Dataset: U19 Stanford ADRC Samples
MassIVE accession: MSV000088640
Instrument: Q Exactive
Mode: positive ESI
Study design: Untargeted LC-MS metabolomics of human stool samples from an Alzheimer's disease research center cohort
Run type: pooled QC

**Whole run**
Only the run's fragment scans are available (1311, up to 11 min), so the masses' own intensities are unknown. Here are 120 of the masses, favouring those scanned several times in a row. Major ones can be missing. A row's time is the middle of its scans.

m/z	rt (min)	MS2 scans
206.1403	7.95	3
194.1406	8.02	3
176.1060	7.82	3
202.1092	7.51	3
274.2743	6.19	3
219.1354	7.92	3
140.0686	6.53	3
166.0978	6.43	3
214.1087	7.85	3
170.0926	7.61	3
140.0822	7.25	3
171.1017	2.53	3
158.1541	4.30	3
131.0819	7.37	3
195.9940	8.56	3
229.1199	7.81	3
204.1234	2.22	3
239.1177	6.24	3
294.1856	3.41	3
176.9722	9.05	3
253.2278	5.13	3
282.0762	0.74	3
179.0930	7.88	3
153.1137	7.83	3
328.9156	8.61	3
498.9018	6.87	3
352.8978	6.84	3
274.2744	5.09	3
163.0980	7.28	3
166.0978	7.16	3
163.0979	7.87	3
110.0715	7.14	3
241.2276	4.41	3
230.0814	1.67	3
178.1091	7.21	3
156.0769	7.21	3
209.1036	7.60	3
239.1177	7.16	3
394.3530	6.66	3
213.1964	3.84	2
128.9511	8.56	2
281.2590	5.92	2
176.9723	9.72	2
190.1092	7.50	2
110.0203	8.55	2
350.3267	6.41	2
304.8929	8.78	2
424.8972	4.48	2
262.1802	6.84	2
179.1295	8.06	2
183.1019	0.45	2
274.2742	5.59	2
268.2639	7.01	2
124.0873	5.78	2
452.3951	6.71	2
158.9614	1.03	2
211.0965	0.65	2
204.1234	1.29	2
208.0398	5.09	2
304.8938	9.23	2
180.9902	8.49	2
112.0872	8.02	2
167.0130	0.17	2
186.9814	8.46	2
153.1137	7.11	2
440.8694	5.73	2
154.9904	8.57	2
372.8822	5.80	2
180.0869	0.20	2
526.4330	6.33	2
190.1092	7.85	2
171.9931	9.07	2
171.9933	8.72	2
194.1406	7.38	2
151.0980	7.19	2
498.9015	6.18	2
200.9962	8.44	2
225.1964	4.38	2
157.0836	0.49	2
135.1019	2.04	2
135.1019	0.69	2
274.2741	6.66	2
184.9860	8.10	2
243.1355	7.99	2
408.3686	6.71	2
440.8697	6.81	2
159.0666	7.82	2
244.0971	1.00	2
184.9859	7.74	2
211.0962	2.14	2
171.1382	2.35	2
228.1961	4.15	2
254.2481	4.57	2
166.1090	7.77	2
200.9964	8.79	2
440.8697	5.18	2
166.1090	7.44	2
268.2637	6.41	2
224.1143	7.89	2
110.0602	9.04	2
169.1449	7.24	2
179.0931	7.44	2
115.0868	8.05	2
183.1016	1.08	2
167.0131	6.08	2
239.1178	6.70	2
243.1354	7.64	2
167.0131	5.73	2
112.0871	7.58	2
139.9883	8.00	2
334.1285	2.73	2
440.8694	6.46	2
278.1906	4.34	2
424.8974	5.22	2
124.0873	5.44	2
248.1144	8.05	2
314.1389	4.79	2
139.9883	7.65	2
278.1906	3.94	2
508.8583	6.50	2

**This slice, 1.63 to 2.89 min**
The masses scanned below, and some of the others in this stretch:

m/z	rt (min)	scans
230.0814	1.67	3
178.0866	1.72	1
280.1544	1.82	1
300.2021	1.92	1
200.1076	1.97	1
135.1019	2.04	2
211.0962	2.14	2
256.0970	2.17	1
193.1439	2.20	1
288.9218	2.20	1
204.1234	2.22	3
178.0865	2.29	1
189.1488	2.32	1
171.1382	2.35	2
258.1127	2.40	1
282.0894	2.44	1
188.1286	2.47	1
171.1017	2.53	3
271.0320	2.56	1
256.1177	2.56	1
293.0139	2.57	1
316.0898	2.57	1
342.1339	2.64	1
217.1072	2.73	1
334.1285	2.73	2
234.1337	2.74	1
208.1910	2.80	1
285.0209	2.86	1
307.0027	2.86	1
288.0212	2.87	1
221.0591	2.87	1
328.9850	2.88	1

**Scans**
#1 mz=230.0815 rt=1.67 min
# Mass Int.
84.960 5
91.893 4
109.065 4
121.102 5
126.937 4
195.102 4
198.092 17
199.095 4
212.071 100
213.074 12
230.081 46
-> Ion C13H12NO3+, likely [M+H]+ of C13H11NO3; structure open.
Peak assignments: 230.081 precursor; 212.071 C13H10NO2+ (loss of H2O); 109.065 C7H9O+

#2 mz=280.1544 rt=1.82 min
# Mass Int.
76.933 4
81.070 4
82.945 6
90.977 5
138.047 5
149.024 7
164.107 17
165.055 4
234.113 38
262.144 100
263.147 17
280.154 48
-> Ion formula C15H22NO4+; adduct and structure open.
Peak assignments: 280.154 precursor; 262.144 C15H20NO3+ (loss of H2O); 234.113 C13H16NO3+ (loss of C2H6O); 165.055 C9H9O3+; 164.107 C10H14NO+; 149.024 C8H5O3+; 81.070 C6H9+

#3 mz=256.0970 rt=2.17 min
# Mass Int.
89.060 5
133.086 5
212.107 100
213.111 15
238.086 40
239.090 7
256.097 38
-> Ion C15H14NO3+, likely [M+H]+ of C15H13NO3; structure open.
Peak assignments: 256.097 precursor; 238.086 C15H12NO2+ (loss of H2O); 212.107 C14H14NO+ (loss of CO2)

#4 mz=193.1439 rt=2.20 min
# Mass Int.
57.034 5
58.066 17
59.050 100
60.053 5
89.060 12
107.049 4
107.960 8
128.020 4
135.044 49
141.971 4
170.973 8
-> Ion C9H21O4+, likely [M+H]+ of C9H20O4; structure open. Likely class: Organooxygen compounds.
Structure candidates for C9H20O4 [M+H]+, most likely first: 34% 2-[2-(2-hydroxypropoxy)propoxy]propan-1-ol, CC(O)COC(C)COC(C)CO; 28% 3-[3-(3-hydroxypropoxy)propoxy]propan-1-ol, OCCCOCCCOCCCO; 5% 1-[2-(2-hydroxypropoxy)propoxy]propan-2-ol, CC(O)COCC(C)OCC(C)O; 33% other
Peak assignments: 89.060 C4H9O2+; 59.050 C3H7O+; 57.034 C3H5O+

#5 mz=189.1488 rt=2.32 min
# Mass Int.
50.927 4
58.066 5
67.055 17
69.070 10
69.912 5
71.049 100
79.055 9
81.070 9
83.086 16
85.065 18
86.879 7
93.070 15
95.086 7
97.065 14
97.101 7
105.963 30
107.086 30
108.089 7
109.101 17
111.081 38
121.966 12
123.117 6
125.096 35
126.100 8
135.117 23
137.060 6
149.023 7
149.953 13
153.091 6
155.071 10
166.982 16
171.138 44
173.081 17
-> Ion C10H21O3+, likely [M+H]+ of C10H20O3; structure open.
Structure candidates for C10H20O3 [M+H]+, most likely first: 6% 10-Hydroxydecanoic acid, O=C(O)CCCCCCCCCO; 4% 2,6-Dimethyl-7-octene-2,3,6-triol, C=CC(C)(O)CCC(O)C(C)(C)O; 90% other
Peak assignments: 171.138 C10H19O2+ (loss of H2O); 135.117 C10H15+ (loss of 3 H2O); 125.096 C8H13O+; 123.117 C9H15+; 111.081 C7H11O+; 109.101 C8H13+; 107.086 C8H11+; 97.101 C7H13+ (loss of C3H8O3); 97.065 C6H9O+; 95.086 C7H11+; 93.070 C7H9+; 85.065 C5H9O+; 83.086 C6H11+; 81.070 C6H9+; 79.055 C6H7+; 71.049 C4H7O+; 69.070 C5H9+; 67.055 C5H7+

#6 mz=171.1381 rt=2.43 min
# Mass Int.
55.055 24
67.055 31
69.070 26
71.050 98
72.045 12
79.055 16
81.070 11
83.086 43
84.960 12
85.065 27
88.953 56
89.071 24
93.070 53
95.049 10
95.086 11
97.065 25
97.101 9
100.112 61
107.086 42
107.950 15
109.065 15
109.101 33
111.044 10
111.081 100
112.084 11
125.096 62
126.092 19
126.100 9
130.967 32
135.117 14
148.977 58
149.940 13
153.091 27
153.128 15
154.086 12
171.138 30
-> Elutes with scan 5, and together they fit one molecule, C10H20O3, as [M+H]+ there and [M+H-H2O]+ here. That would make the ion C10H19O2+.
Peak assignments: 171.138 precursor; 153.128 C10H17O+ (loss of H2O); 135.117 C10H15+ (loss of 2 H2O); 125.096 C8H13O+ (loss of C2H6O); 111.081 C7H11O+ (loss of C3H8O); 109.101 C8H13+ (loss of C2H6O2); 109.065 C7H9O+; 107.086 C8H11+; 97.101 C7H13+ (loss of C3H6O2); 97.065 C6H9O+ (loss of C4H10O); 95.086 C7H11+ (loss of C3H8O2); 93.070 C7H9+; 85.065 C5H9O+ (loss of C5H10O); 83.086 C6H11+ (loss of C4H8O2); 81.070 C6H9+ (loss of C4H10O2); 79.055 C6H7+; 71.050 C4H7O+; 69.070 C5H9+; 67.055 C5H7+; 55.055 C4H7+

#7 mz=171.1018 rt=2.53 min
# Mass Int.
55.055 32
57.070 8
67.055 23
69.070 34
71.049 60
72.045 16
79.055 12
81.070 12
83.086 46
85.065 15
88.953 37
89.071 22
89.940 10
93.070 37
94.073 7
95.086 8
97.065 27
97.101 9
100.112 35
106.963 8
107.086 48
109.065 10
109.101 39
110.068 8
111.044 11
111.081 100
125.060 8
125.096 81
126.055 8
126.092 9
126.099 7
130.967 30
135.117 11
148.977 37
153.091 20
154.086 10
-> Ion C9H15O3+, likely [M+H]+ of C9H14O3; structure open.
Peak assignments: 153.091 C9H13O2+ (loss of H2O); 125.096 C8H13O+ (loss of CH2O2); 125.060 C7H9O2+ (loss of C2H6O); 111.081 C7H11O+ (loss of C2H4O2); 111.044 C6H7O2+ (loss of C3H8O); 109.101 C8H13+ (loss of CH2O3); 109.065 C7H9O+ (loss of C2H6O2); 107.086 C8H11+ (loss of CH2O2 + H2O); 97.101 C7H13+ (loss of C2H2O3); 97.065 C6H9O+ (loss of C3H6O2); 95.086 C7H11+ (loss of C2H4O3); 93.070 C7H9+ (loss of C2H6O3); 85.065 C5H9O+ (loss of C4H6O2); 83.086 C6H11+ (loss of C3H4O3); 81.070 C6H9+ (loss of C3H6O3); 79.055 C6H7+ (loss of C3H8O3); 71.049 C4H7O+; 69.070 C5H9+; 67.055 C5H7+; 57.070 C4H9+; 55.055 C4H7+

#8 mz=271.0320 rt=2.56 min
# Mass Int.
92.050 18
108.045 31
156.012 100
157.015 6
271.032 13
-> C9H10N4O2S2, seen as [M+H]+. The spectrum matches sulfamethizole, c1(NS(=O)(=O)c2ccc(N)cc2)nnc(C)s1 (MSI level 2). Belongs to Benzenoids / Benzene and substituted derivatives.
Peak assignments: 271.032 precursor; 156.012 C6H6NO2S+ (*S(=O)(=O)c1ccc(N)cc1); 108.045 C6H6NO+; 92.050 C6H6N+ (*c1ccc(N)cc1)

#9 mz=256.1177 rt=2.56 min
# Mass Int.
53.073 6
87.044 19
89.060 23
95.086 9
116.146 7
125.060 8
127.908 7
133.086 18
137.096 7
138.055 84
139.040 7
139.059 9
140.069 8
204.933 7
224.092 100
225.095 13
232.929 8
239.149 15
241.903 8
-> Ion C12H18NO5+, likely [M+H]+ of C12H17NO5; structure open.
Peak assignments: 224.092 C11H14NO4+ (loss of CH4O); 139.040 C7H7O3+; 138.055 C7H8NO2+; 137.096 C9H13O+; 133.086 C6H13O3+; 125.060 C7H9O2+; 95.086 C7H11+; 89.060 C4H9O2+; 87.044 C4H7O2+

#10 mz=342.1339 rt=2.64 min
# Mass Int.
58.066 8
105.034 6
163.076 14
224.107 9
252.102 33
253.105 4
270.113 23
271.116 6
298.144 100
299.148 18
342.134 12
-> Tentative composition C19H20NO5+.
Peak assignments: 342.134 precursor; 298.144 C18H20NO3+ (loss of CO2); 270.113 C16H16NO3+ (loss of C3H4O2); 252.102 C16H14NO2+ (loss of C3H6O3); 224.107 C15H14NO+; 163.076 C10H11O2+; 105.034 C7H5O+; 58.066 C3H8N+

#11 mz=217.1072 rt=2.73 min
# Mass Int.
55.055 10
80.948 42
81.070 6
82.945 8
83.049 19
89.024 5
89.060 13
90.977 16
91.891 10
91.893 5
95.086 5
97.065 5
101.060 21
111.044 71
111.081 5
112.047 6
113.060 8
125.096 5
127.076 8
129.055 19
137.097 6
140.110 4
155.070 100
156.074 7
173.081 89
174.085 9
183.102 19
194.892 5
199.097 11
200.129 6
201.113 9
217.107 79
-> Ion formula C10H17O5+; adduct and structure open.
Peak assignments: 217.107 precursor; 199.097 C10H15O4+ (loss of H2O); 173.081 C8H13O4+ (loss of C2H4O); 155.070 C8H11O3+ (loss of C2H6O2); 137.097 C9H13O+ (loss of CH4O4); 129.055 C6H9O3+ (loss of C4H8O2); 127.076 C7H11O2+ (loss of C3H6O3); 125.096 C8H13O+ (loss of C2H4O4); 113.060 C6H9O2+; 111.081 C7H11O+; 111.044 C6H7O2+; 101.060 C5H9O2+; 97.065 C6H9O+; 95.086 C7H11+; 89.060 C4H9O2+; 89.024 C3H5O3+; 83.049 C5H7O+; 81.070 C6H9+; 55.055 C4H7+

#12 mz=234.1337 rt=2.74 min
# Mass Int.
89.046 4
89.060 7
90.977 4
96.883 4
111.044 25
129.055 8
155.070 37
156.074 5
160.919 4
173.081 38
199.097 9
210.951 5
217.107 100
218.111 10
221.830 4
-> Ion formula C10H20NO5+; adduct and structure open.
Peak assignments: 217.107 C10H17O5+ (loss of NH3); 199.097 C10H15O4+ (loss of H2O + NH3); 173.081 C8H13O4+ (loss of C2H7NO); 155.070 C8H11O3+; 129.055 C6H9O3+; 111.044 C6H7O2+; 89.060 C4H9O2+

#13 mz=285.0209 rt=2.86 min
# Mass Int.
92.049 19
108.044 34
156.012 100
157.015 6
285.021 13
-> C10H9ClN4O2S, seen as [M+H]+. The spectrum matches Sulfachloropyridazine, Nc1ccc(S(=O)(=O)Nc2ccc(Cl)nn2)cc1 (MSI level 2). The spectrum does not separate it from Sulfaclozine (Nc1ccc(S(=O)(=O)Nc2cncc(Cl)n2)cc1).
Peak assignments: 285.021 precursor; 156.012 C6H6NO2S+; 108.044 C6H6NO+; 92.049 C6H6N+

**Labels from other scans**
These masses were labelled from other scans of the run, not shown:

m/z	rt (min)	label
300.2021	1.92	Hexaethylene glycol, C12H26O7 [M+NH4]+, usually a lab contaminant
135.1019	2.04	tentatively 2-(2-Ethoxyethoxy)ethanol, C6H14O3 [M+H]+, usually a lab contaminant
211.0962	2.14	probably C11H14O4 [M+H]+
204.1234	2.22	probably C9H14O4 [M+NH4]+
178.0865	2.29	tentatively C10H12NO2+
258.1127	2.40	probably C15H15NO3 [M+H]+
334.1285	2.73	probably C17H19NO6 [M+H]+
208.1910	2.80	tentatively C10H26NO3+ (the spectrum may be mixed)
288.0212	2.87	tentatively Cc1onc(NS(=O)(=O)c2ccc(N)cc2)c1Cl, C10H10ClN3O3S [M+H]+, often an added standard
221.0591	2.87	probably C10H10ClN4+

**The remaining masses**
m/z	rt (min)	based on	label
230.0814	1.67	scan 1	probably C13H11NO3 [M+H]+
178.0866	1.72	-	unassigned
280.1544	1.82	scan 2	C15H22NO4+
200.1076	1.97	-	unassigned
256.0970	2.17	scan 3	probably C15H13NO3 [M+H]+
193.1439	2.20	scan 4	probably C9H20O4 [M+H]+
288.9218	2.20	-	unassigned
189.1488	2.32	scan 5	probably C10H20O3 [M+H]+
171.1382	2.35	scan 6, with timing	probably [M+H-H2O]+ of the molecule that gives 189.1488 (C10H20O3)
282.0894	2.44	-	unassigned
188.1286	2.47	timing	probably [M+NH4]+ of the molecule that gives 171.1017 (C9H14O3)
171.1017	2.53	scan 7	probably C9H14O3 [M+H]+
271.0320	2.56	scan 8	putatively sulfamethizole, C9H10N4O2S2 [M+H]+, often an added standard
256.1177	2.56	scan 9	probably C12H17NO5 [M+H]+
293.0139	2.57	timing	probably [M+Na]+ of the molecule that gives 271.0320 (putatively sulfamethizole), often an added standard
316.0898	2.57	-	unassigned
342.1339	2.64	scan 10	tentatively C19H20NO5+
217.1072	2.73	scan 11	C10H17O5+
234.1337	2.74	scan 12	C10H20NO5+
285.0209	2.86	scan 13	putatively Sulfachloropyridazine or an isomer, C10H9ClN4O2S [M+H]+, often an added standard
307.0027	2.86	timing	probably [M+Na]+ of the molecule that gives 285.0209 (putatively Sulfachloropyridazine or an isomer), often an added standard
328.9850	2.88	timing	probably [M+2Na-H]+ of the molecule that gives 285.0209 (putatively Sulfachloropyridazine or an isomer), often an added standard

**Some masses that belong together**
- At 2.32 min, 2 masses probably come from one molecule, C10H20O3: 189.1488 [M+H]+ and 171.1382 [M+H-H2O]+.
- At 2.53 min, 2 masses probably come from one molecule, C9H14O3: 171.1017 [M+H]+ and 188.1286 [M+NH4]+.
- At 2.56 min, 2 masses probably come from one molecule, putatively sulfamethizole (C9H10N4O2S2), often an added standard: 271.0320 [M+H]+ and 293.0139 [M+Na]+.
- At 2.86 min, 3 masses probably come from one molecule, putatively Sulfachloropyridazine or an isomer (C10H9ClN4O2S), often an added standard: 285.0209 [M+H]+, 307.0027 [M+Na]+ and 328.9850 [M+2Na-H]+.